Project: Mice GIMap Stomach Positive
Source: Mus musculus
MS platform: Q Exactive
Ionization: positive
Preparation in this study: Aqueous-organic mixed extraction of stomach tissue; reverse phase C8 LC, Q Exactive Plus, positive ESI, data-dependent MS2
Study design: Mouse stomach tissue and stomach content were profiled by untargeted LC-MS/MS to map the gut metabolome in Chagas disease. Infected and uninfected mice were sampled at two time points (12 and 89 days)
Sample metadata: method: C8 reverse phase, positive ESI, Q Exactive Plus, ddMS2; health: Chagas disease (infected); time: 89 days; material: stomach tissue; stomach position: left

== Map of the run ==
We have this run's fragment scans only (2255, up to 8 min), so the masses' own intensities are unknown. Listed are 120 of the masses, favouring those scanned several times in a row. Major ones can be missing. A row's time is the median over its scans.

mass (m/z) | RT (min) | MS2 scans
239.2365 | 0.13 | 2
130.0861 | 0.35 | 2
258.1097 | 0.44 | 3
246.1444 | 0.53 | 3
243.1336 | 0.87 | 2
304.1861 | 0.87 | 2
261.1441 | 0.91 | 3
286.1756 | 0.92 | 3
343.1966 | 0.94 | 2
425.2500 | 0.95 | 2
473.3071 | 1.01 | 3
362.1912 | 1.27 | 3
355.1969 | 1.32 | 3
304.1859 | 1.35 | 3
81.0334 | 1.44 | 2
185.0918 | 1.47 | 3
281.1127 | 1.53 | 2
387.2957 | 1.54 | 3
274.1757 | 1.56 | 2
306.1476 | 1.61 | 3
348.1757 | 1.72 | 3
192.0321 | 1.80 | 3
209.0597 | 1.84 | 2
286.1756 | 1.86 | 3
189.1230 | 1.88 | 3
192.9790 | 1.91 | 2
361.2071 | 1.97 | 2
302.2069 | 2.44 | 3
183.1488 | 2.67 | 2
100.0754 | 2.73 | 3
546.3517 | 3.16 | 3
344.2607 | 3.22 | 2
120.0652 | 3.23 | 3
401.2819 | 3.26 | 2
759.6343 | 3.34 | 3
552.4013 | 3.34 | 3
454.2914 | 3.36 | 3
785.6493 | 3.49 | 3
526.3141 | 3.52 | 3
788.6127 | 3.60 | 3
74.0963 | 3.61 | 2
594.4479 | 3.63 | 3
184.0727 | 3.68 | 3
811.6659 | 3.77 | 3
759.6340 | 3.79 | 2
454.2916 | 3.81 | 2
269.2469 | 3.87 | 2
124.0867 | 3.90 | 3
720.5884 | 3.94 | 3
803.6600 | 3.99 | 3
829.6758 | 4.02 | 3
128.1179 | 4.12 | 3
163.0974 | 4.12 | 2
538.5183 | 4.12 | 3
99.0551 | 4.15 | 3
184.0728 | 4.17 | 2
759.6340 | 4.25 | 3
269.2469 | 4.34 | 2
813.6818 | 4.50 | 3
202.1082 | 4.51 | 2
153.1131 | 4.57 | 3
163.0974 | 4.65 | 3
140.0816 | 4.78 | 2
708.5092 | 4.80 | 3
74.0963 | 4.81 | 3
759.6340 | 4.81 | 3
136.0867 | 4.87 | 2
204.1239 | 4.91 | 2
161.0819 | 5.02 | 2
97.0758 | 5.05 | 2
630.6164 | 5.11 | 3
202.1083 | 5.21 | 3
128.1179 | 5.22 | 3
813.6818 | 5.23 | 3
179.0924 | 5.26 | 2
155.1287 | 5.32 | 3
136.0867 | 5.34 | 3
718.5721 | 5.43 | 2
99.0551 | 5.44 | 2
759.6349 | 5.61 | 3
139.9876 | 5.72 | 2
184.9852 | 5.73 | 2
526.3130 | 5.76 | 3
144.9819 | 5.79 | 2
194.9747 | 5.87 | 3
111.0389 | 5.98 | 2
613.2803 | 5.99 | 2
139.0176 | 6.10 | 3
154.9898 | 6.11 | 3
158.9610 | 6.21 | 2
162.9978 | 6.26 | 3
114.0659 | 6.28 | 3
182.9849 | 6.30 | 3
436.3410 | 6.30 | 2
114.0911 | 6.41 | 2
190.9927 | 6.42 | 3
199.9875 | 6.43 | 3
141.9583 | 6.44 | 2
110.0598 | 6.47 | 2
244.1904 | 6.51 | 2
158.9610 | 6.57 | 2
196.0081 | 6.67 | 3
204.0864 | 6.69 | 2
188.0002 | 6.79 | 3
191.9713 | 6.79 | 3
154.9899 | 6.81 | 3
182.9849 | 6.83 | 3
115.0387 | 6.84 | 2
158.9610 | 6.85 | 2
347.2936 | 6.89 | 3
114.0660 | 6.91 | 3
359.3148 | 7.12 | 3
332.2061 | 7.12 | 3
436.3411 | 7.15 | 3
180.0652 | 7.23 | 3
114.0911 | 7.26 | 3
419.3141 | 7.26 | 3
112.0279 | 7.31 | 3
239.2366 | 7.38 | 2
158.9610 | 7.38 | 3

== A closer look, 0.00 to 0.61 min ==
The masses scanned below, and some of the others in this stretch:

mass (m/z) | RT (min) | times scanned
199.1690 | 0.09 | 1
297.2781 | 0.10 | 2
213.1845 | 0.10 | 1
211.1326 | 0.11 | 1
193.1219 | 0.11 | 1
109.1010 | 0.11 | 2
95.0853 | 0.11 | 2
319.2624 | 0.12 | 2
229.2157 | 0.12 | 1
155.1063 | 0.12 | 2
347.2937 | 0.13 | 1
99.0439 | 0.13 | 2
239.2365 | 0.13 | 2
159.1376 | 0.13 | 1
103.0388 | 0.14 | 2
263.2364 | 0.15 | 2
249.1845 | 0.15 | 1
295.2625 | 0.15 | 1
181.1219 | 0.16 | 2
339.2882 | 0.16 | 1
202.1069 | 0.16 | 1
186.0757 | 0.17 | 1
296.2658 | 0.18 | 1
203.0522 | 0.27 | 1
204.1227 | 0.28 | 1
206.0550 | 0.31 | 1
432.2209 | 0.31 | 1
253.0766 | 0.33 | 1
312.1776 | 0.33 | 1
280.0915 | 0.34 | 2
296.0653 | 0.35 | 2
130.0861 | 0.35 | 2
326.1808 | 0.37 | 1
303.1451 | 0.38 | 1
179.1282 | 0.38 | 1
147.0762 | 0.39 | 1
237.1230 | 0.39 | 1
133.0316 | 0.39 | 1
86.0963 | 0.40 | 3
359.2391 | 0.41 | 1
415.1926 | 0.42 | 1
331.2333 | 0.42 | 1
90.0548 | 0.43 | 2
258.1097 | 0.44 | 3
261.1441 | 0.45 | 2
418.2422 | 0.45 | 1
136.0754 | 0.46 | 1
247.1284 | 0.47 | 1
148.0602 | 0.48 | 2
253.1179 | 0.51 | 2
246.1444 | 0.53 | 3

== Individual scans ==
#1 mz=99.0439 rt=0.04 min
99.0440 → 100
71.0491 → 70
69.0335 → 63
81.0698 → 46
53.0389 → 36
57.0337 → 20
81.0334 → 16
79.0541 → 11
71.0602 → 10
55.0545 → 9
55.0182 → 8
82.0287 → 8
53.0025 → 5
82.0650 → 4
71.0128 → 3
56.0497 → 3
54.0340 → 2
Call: C5H7O2+; most likely C5H6O2 as [M+H]+. No structure assigned. (p = 0.78).
Peak assignments:
- 53.0025: C3HO+ (C2H6O lost)
- 53.0389: C4H5+ (CH2O2 lost)
- 55.0182: C3H3O+ (C2H4O lost)
- 55.0545: C4H7+ (CO2 lost)
- 57.0337: C3H5O+ (C2H2O lost)
- 69.0335: C4H5O+ (CH2O lost)
- 71.0128: C3H3O2+ (C2H4 lost)
- 71.0491: C4H7O+ (CO lost)
- 81.0334: C5H5O+ (H2O lost)
- 99.0440: precursor
Ranked candidates for C5H6O2 [M+H]+:
- 3,3-dimethylcyclopropane-1,2-dione, CC1(C)C(=O)C1=O (4%)
- 1-(3-methyloxiren-2-yl)ethanone, CC(=O)C1=C(C)O1 (4%)
- CC1C=CC(=O)O1 (4%)
- something else (88%)

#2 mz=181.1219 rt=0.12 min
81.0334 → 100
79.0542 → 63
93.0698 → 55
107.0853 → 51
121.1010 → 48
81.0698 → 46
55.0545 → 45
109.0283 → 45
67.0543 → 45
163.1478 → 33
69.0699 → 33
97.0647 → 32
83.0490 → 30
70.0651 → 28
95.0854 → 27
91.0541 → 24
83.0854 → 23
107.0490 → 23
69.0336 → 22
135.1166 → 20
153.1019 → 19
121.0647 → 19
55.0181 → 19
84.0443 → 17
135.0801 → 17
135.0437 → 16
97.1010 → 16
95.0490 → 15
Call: Precursor loses CH2O2 to 135.1166, C2H6O to 135.0801, C2H4O2 to 121.1010. Small ions: 153.1019 C8H13N2O+, 135.1166 C10H15+, 135.0801 C9H11O+, 121.1010 C9H13+, 121.0647 C8H9O+, 109.0283 C6H5O2+, 107.0853 C8H11+, 107.0490 C7H7O+, 97.1010 C7H13+, 97.0647 C6H9O+, 95.0854 C7H11+, 95.0490 C6H7O+, 93.0698 C7H9+, 91.0541 C7H7+, 83.0854 C6H11+, 83.0490 C5H7O+, 81.0698 C6H9+, 81.0334 C5H5O+, 79.0542 C6H7+, 69.0699 C5H9+, 69.0336 C4H5O+, 67.0543 C5H7+, 55.0545 C4H7+, 55.0181 C3H3O+. Possible markers: 91.0541 (benzyl or tropylium).

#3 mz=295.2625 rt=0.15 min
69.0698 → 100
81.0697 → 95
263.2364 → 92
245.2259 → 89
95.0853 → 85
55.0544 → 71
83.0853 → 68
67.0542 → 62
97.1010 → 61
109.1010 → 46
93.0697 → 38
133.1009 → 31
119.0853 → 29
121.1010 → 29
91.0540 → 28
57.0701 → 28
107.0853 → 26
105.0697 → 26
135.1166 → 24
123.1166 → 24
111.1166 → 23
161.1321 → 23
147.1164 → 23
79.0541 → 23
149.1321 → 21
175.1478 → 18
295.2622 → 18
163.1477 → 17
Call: A weak lead: FA 18:1;O methyl ester, C19H36O3, [M+H-H2O]+. (p = 0.66).
Peak assignments:
- 55.0544: C4H7+
- 57.0701: C4H9+
- 67.0542: C5H7+
- 69.0698: C5H9+
- 79.0541: C6H7+
- 81.0697: C6H9+
- 83.0853: C6H11+
- 91.0540: C7H7+
- 93.0697: C7H9+
- 95.0853: C7H11+
- 97.1010: C7H13+
- 105.0697: C8H9+
- 107.0853: C8H11+
- 109.1010: C8H13+
- 111.1166: C8H15+
- 119.0853: C9H11+
- 121.1010: C9H13+
- 123.1166: C9H15+
- 133.1009: C10H13+
- 135.1166: C10H15+
- 147.1164: C11H15+
- 149.1321: C11H17+
- 161.1321: C12H17+
- 163.1477: C12H19+
- 245.2259: C18H29+
- 263.2364: C18H31O+ (CH4O lost)
- 295.2622: precursor

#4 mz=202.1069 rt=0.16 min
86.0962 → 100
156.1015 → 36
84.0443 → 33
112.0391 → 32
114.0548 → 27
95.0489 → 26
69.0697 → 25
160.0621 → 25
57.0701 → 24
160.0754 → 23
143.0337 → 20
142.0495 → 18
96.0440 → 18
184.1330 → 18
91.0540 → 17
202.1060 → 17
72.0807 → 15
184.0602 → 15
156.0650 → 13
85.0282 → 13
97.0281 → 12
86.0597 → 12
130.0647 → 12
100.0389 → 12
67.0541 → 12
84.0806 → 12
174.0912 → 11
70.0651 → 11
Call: Composition C9H16NO4+; not identified further. (p = 0.99).
Peak assignments:
- 57.0701: C4H9+
- 67.0541: C5H7+
- 69.0697: C5H9+
- 70.0651: C4H8N+
- 72.0807: C4H10N+
- 84.0443: C4H6NO+
- 84.0806: C5H10N+
- 85.0282: C4H5O2+
- 86.0597: C4H8NO+
- 86.0962: C5H12N+
- 91.0540: C7H7+
- 95.0489: C6H7O+
- 96.0440: C5H6NO+
- 97.0281: C5H5O2+
- 100.0389: C4H6NO2+
- 112.0391: C5H6NO2+ (C4H10O2 lost)
- 114.0548: C5H8NO2+ (C4H8O2 lost)
- 130.0647: C9H8N+
- 142.0495: C6H8NO3+ (C3H8O lost)
- 143.0337: C6H7O4+ (C3H9N lost)
- 156.0650: C7H10NO3+ (C2H6O lost)
- 156.1015: C8H14NO2+ (CH2O2 lost)
- 202.1060: precursor

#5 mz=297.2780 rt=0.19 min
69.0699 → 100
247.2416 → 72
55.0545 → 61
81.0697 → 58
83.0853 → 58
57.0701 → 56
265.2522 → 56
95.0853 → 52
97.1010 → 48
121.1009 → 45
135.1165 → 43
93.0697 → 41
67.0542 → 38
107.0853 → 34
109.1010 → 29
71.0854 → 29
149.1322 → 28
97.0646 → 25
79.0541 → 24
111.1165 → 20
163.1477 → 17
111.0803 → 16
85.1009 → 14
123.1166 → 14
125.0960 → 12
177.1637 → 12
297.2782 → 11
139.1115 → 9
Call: A weak lead: FA 18:1 methyl ester, C19H36O2, [M+H]+. (p = 0.65).
Peak assignments:
- 55.0545: C4H7+
- 57.0701: C4H9+
- 67.0542: C5H7+
- 69.0699: C5H9+
- 71.0854: C5H11+
- 79.0541: C6H7+
- 81.0697: C6H9+
- 83.0853: C6H11+
- 85.1009: C6H13+
- 93.0697: C7H9+
- 95.0853: C7H11+
- 97.0646: C6H9O+
- 97.1010: C7H13+
- 107.0853: C8H11+
- 109.1010: C8H13+
- 111.0803: C7H11O+
- 111.1165: C8H15+
- 121.1009: C9H13+
- 123.1166: C9H15+
- 125.0960: C8H13O+
- 135.1165: C10H15+
- 139.1115: C9H15O+
- 149.1322: C11H17+
- 163.1477: C12H19+
- 247.2416: C18H31+
- 265.2522: C18H33O+ (CH4O lost)
- 297.2782: precursor

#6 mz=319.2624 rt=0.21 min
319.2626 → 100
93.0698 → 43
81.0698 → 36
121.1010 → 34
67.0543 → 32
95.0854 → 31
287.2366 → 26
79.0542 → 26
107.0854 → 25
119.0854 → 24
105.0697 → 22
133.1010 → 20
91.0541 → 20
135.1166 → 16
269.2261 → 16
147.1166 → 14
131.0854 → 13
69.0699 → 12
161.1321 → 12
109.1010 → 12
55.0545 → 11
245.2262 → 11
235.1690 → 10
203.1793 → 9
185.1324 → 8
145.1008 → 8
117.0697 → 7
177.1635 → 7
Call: A weak lead: FA 20:3;O methyl ester, C21H36O3, [M+H-H2O]+. (p = 0.74).
Peak assignments:
- 55.0545: C4H7+
- 67.0543: C5H7+
- 69.0699: C5H9+
- 79.0542: C6H7+
- 81.0698: C6H9+
- 91.0541: C7H7+
- 93.0698: C7H9+
- 95.0854: C7H11+
- 105.0697: C8H9+
- 107.0854: C8H11+
- 109.1010: C8H13+
- 117.0697: C9H9+
- 119.0854: C9H11+
- 121.1010: C9H13+
- 131.0854: C10H11+
- 133.1010: C10H13+
- 135.1166: C10H15+
- 145.1008: C11H13+
- 147.1166: C11H15+
- 161.1321: C12H17+
- 177.1635: C13H21+
- 203.1793: C15H23+
- 235.1690: C15H23O2+ (C6H12 lost)
- 245.2262: C18H29+ (C3H6O2 lost)
- 269.2261: C20H29+
- 287.2366: C20H31O+ (CH4O lost)
- 319.2626: precursor

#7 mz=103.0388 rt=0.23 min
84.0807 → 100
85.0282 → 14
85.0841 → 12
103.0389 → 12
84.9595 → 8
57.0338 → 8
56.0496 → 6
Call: Precursor loses H2O to 85.0282. Small ions: 85.0282 C4H5O2+, 57.0338 C3H5O+.

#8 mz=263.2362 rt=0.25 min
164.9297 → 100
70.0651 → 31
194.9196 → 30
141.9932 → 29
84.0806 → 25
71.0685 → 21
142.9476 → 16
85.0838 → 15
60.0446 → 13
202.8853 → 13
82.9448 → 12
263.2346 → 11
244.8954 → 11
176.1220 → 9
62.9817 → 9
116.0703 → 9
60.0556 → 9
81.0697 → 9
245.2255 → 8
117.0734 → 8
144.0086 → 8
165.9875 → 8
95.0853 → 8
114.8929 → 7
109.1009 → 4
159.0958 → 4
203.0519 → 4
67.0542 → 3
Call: Small ions: 95.0853 C7H11+, 81.0697 C6H9+, 60.0446 C2H6NO+.

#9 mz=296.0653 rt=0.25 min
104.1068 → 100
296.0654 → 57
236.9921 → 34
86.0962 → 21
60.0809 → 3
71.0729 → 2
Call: Likely Glycero-3-phosphocholine, C[N+](C)(C)CCOP(=O)([O-])OCC(O)CO (C8H20NO6P, [M+K]+). (p = 0.87). Class: Glycerophospholipids.
Peak assignments:
- 86.0962: C5H12N+
- 104.1068: C5H14NO+ choline
- 236.9921: C5H11KO6P+ from *CCOP(=O)([O-])OCC(O)CO
- 296.0654: precursor
Ranked candidates for C8H20NO6P [M+K]+:
- Glycero-3-phosphocholine, C[N+](C)(C)CCOP(=O)([O-])OCC(O)CO (87%)
- something else (13%)

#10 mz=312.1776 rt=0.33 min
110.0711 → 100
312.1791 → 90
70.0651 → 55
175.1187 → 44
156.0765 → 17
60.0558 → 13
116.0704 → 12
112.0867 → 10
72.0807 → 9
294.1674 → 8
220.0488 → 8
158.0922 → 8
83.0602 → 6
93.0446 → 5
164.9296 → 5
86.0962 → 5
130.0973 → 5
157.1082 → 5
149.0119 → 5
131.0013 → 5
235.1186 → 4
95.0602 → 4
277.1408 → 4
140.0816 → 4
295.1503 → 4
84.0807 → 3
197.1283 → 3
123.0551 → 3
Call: Tentatively arginylhistidine, N=C(N)NCCCC(N)C(=O)NC(Cc1cnc[nH]1)C(=O)O or a related isomer (C12H21N7O3, [M+H]+). (p = 0.50). Class: Carboxylic acids and derivatives.
Peak assignments:
- 70.0651: C4H8N+
- 72.0807: C4H10N+
- 83.0602: C4H7N2+
- 86.0962: C5H12N+
- 93.0446: C5H5N2+
- 95.0602: C5H7N2+
- 110.0711: C5H8N3+
- 112.0867: C5H10N3+
- 116.0704: C5H10NO2+
- 130.0973: C5H12N3O+
- 156.0765: C6H10N3O2+
- 157.1082: C6H13N4O+
- 158.0922: C6H12N3O2+
- 175.1187: C6H15N4O2+
- 235.1186: C11H15N4O2+ (CH7N3O lost)
- 294.1674: C12H20N7O2+ (H2O lost)
- 312.1791: precursor
Ranked candidates for C12H21N7O3 [M+H]+:
- arginylhistidine, N=C(N)NCCCC(N)C(=O)NC(Cc1cnc[nH]1)C(=O)O (32%)
- histidylarginine, NC(N)=NCCCC(NC(=O)C(N)Cc1cnc[nH]1)C(=O)O (5%)
- something else (63%)

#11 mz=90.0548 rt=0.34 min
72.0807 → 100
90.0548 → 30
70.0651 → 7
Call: Composition C3H8NO2+; not identified further. Some main peaks are unassigned, so the spectrum may be mixed.

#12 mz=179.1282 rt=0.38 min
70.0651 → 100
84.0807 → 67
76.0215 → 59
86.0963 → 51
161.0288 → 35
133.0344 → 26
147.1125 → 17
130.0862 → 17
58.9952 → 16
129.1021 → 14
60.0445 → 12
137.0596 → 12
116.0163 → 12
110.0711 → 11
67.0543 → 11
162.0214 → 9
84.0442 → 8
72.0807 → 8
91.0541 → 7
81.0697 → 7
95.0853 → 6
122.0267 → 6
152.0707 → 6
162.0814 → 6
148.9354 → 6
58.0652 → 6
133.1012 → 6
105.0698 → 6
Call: Ion formula probably C9H15N4+. This spectrum alone may not be enough to confirm it. (p = 0.76).
Peak assignments:
- 58.0652: C3H8N+
- 67.0543: C5H7+
- 70.0651: C4H8N+
- 72.0807: C4H10N+
- 81.0697: C6H9+ (C3H6N4 lost)
- 84.0807: C5H10N+ (C4H5N3 lost)
- 86.0963: C5H12N+ (C4H3N3 lost)
- 91.0541: C7H7+ (C2H8N4 lost)
- 95.0853: C7H11+ (C2H4N4 lost)
- 110.0711: C5H8N3+ (C4H7N lost)

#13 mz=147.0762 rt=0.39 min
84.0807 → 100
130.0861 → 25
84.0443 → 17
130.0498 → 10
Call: Composition C5H11N2O3+; not identified further.

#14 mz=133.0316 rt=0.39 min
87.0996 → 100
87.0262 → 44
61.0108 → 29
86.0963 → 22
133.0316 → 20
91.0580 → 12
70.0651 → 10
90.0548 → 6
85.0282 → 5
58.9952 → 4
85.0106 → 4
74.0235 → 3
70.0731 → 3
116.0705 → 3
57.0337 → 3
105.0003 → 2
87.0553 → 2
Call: Precursor loses CH2O2 to 87.0262. Small ions: 85.0282 C4H5O2+.

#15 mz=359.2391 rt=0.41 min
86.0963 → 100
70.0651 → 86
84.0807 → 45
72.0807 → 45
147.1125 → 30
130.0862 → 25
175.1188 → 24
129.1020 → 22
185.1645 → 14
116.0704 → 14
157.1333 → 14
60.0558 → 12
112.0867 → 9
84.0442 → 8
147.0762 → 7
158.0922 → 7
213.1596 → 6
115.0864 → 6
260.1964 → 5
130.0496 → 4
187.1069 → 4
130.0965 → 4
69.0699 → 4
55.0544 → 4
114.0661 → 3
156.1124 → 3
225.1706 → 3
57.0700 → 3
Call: Level 3: related to the [M+H]+ ion of leucylisoleucylarginine, CCC(C)C(NC(=O)C(N)CC(C)C)C(=O)NC(CCCN=C(N)N)C(=O)O, with -C3H6 (-42.0470 Da). Formula C15H30N6O4, [M+H]+. The link is tentative.
Peak assignments:
- 69.0699: C5H9+
- 70.0651: C4H8N+
- 72.0807: C4H10N+
- 84.0442: C4H6NO+
- 84.0807: C5H10N+
- 86.0963: C5H12N+
- 112.0867: C5H10N3+
- 114.0661: C4H8N3O+
- 115.0864: C5H11N2O+
- 116.0704: C5H10NO2+
- 129.1020: C6H13N2O+
- 130.0496: C5H8NO3+
- 130.0862: C6H12NO2+
- 130.0965: C5H12N3O+
- 147.1125: C6H15N2O2+
- 156.1124: C7H14N3O+
- 157.1333: C8H17N2O+
- 158.0922: C6H12N3O2+
- 175.1188: C6H15N4O2+
- 187.1069: C8H15N2O3+

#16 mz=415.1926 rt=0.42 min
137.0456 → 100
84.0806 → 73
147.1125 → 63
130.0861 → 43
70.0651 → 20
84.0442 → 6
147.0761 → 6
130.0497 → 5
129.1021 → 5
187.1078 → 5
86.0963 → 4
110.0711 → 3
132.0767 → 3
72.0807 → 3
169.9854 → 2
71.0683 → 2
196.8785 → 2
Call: Small ions: 147.1125 C6H15N2O2+, 147.0761 C5H11N2O3+, 137.0456 C5H5N4O+, 130.0861 C6H12NO2+, 130.0497 C5H8NO3+, 84.0806 C5H10N+, 84.0442 C4H6NO+, 70.0651 C4H8N+. Possible markers: 84.0806 (lysine or pipecolate immonium), 70.0651 (proline immonium). Formula candidates: C16H27N6O7+, score 0.44.

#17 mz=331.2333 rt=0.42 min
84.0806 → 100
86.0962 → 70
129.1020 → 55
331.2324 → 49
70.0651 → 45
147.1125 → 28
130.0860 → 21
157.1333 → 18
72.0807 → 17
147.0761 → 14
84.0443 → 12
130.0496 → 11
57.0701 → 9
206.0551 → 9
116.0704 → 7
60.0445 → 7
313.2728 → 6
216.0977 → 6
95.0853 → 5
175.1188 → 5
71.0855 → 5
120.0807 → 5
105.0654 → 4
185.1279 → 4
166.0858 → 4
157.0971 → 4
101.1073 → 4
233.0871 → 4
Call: Tentatively alanylisoleucyllysine, CCC(C)C(NC(=O)C(C)N)C(=O)NC(CCCCN)C(=O)O or a related isomer (C15H30N4O4, [M+H]+). (p = 0.51). Class: Polypeptides.
Peak assignments:
- 57.0701: C4H9+
- 60.0445: C2H6NO+
- 70.0651: C4H8N+
- 71.0855: C5H11+
- 72.0807: C4H10N+
- 84.0443: C4H6NO+
- 84.0806: C5H10N+
- 86.0962: C5H12N+
- 95.0853: C7H11+
- 116.0704: C5H10NO2+
- 120.0807: C8H10N+
- 129.1020: C6H13N2O+
- 130.0496: C5H8NO3+
- 130.0860: C6H12NO2+
- 147.0761: C5H11N2O3+
- 147.1125: C6H15N2O2+
- 157.1333: C8H17N2O+
- 175.1188: C6H15N4O2+
- 216.0977: C8H14N3O4+
- 331.2324: precursor
Ranked candidates for C15H30N4O4 [M+H]+:
- alanylisoleucyllysine, CCC(C)C(NC(=O)C(C)N)C(=O)NC(CCCCN)C(=O)O (8%)
- alanylleucyllysine, CC(C)CC(NC(=O)C(C)N)C(=O)NC(CCCCN)C(=O)O (6%)
- something else (86%)

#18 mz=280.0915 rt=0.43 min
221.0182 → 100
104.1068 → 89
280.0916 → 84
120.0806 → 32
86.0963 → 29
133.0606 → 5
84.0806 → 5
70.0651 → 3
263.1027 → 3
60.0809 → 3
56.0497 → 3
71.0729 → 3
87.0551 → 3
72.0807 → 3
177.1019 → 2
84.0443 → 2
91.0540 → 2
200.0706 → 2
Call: Comes out with scan 9, and together they fit one molecule, C8H20NO6P, as [M+K]+ there and [M+Na]+ here. Likely Glycero-3-phosphocholine, C[N+](C)(C)CCOP(=O)([O-])OCC(O)CO (C8H20NO6P, [M+Na]+). (p = 0.86). Class: Glycerophospholipids.
Peak assignments:
- 84.0806: C5H10N+
- 86.0963: C5H12N+
- 104.1068: C5H14NO+ choline
- 120.0806: C8H10N+
- 221.0182: C5H11NaO6P+ from *CCOP(=O)([O-])OCC(O)CO
- 280.0916: precursor
Ranked candidates for C8H20NO6P [M+Na]+:
- Glycero-3-phosphocholine, C[N+](C)(C)CCOP(=O)([O-])OCC(O)CO (86%)
- beta-glycerylphosphocholine, C[N+](C)(C)CCOP(=O)([O-])OC(CO)CO (4%)
- something else (10%)

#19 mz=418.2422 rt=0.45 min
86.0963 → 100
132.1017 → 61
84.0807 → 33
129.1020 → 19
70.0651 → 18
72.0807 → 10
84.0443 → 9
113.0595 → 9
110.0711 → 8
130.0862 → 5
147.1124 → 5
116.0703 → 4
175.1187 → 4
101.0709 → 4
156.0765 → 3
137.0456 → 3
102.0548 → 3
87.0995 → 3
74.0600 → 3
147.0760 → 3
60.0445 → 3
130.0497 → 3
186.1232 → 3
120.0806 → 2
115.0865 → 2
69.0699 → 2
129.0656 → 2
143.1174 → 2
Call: Ion formula probably C20H36NO8+. (p = 0.57).
Peak assignments:
- 70.0651: C4H8N+
- 72.0807: C4H10N+
- 84.0443: C4H6NO+
- 84.0807: C5H10N+
- 86.0963: C5H12N+
- 113.0595: C6H9O2+
- 116.0703: C5H10NO2+
- 130.0862: C6H12NO2+
- 132.1017: C6H14NO2+

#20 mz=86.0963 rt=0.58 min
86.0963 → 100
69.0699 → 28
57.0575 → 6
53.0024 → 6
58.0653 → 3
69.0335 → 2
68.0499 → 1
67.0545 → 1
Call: C5H12N+; most likely C5H11N as [M+H]+. No structure assigned. (p = 0.79).
Peak assignments:
- 58.0653: C3H8N+ (C2H4 lost)
- 69.0699: C5H9+ (NH3 lost)
- 86.0963: precursor
Ranked candidates for C5H11N [M+H]+:
- pentan-2-imine, CCCC(C)=N (15%)
- Piperidine, C1CCNCC1 (10%)
- something else (75%)

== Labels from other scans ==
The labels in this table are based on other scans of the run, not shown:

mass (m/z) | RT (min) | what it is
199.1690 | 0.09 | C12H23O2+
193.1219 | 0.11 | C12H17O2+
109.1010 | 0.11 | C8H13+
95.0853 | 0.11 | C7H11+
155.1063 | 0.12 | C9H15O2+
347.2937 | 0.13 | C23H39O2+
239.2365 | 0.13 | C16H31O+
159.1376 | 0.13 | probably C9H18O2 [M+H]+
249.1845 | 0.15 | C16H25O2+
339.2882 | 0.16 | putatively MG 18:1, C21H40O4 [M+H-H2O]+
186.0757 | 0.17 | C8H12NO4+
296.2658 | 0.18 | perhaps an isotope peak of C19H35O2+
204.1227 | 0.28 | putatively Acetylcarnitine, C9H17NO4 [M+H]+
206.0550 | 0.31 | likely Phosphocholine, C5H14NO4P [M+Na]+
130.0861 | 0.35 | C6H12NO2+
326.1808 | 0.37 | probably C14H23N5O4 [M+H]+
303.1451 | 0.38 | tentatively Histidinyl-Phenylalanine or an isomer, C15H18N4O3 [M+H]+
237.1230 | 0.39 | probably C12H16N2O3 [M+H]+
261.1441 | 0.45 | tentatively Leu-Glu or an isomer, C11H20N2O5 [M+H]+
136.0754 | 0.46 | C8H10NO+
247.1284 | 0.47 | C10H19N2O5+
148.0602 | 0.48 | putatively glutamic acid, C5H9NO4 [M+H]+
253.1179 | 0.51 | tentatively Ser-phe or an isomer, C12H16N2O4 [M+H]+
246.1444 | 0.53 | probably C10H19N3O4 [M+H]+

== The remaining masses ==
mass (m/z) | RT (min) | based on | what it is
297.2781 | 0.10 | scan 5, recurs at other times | tentatively FA 18:1 methyl ester, C19H36O2 [M+H]+ (perhaps background, or a peak's tail)
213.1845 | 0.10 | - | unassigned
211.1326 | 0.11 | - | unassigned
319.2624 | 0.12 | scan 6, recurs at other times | tentatively FA 20:3;O methyl ester, C21H36O3 [M+H-H2O]+ (perhaps background, or a peak's tail)
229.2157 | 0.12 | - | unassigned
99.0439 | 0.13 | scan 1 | probably C5H6O2 [M+H]+
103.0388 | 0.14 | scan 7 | unassigned
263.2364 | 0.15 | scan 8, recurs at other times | unassigned (perhaps background, or a peak's tail)
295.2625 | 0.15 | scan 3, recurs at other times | tentatively FA 18:1;O methyl ester, C19H36O3 [M+H-H2O]+ (perhaps background, or a peak's tail)
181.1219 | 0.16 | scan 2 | unassigned
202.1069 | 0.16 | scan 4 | C9H16NO4+
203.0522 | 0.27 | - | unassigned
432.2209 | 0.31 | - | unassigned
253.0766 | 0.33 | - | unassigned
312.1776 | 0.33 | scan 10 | tentatively arginylhistidine or an isomer, C12H21N7O3 [M+H]+
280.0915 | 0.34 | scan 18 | likely Glycero-3-phosphocholine, C8H20NO6P [M+Na]+
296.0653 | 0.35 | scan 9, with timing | probably [M+K]+ of the molecule that gives 280.0915 (likely Glycero-3-phosphocholine)
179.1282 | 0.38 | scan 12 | tentatively C9H15N4+
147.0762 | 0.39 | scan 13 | probably C5H11N2O3+
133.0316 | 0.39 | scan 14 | unassigned
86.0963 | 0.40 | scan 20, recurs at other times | probably C5H11N [M+H]+ (perhaps background, or a peak's tail)
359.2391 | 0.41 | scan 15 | probably C15H30N6O4 [M+H]+
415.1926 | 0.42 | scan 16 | unassigned
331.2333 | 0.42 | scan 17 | tentatively alanylisoleucyllysine or an isomer, C15H30N4O4 [M+H]+
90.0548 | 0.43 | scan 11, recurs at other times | probably C3H8NO2+ (the spectrum may be mixed) (perhaps background, or a peak's tail)
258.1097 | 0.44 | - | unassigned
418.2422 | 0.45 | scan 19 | tentatively C20H36NO8+

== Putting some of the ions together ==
- At 0.34 min, 2 masses probably come from one molecule, likely Glycero-3-phosphocholine (C8H20NO6P): 280.0915 [M+Na]+ and 296.0653 [M+K]+.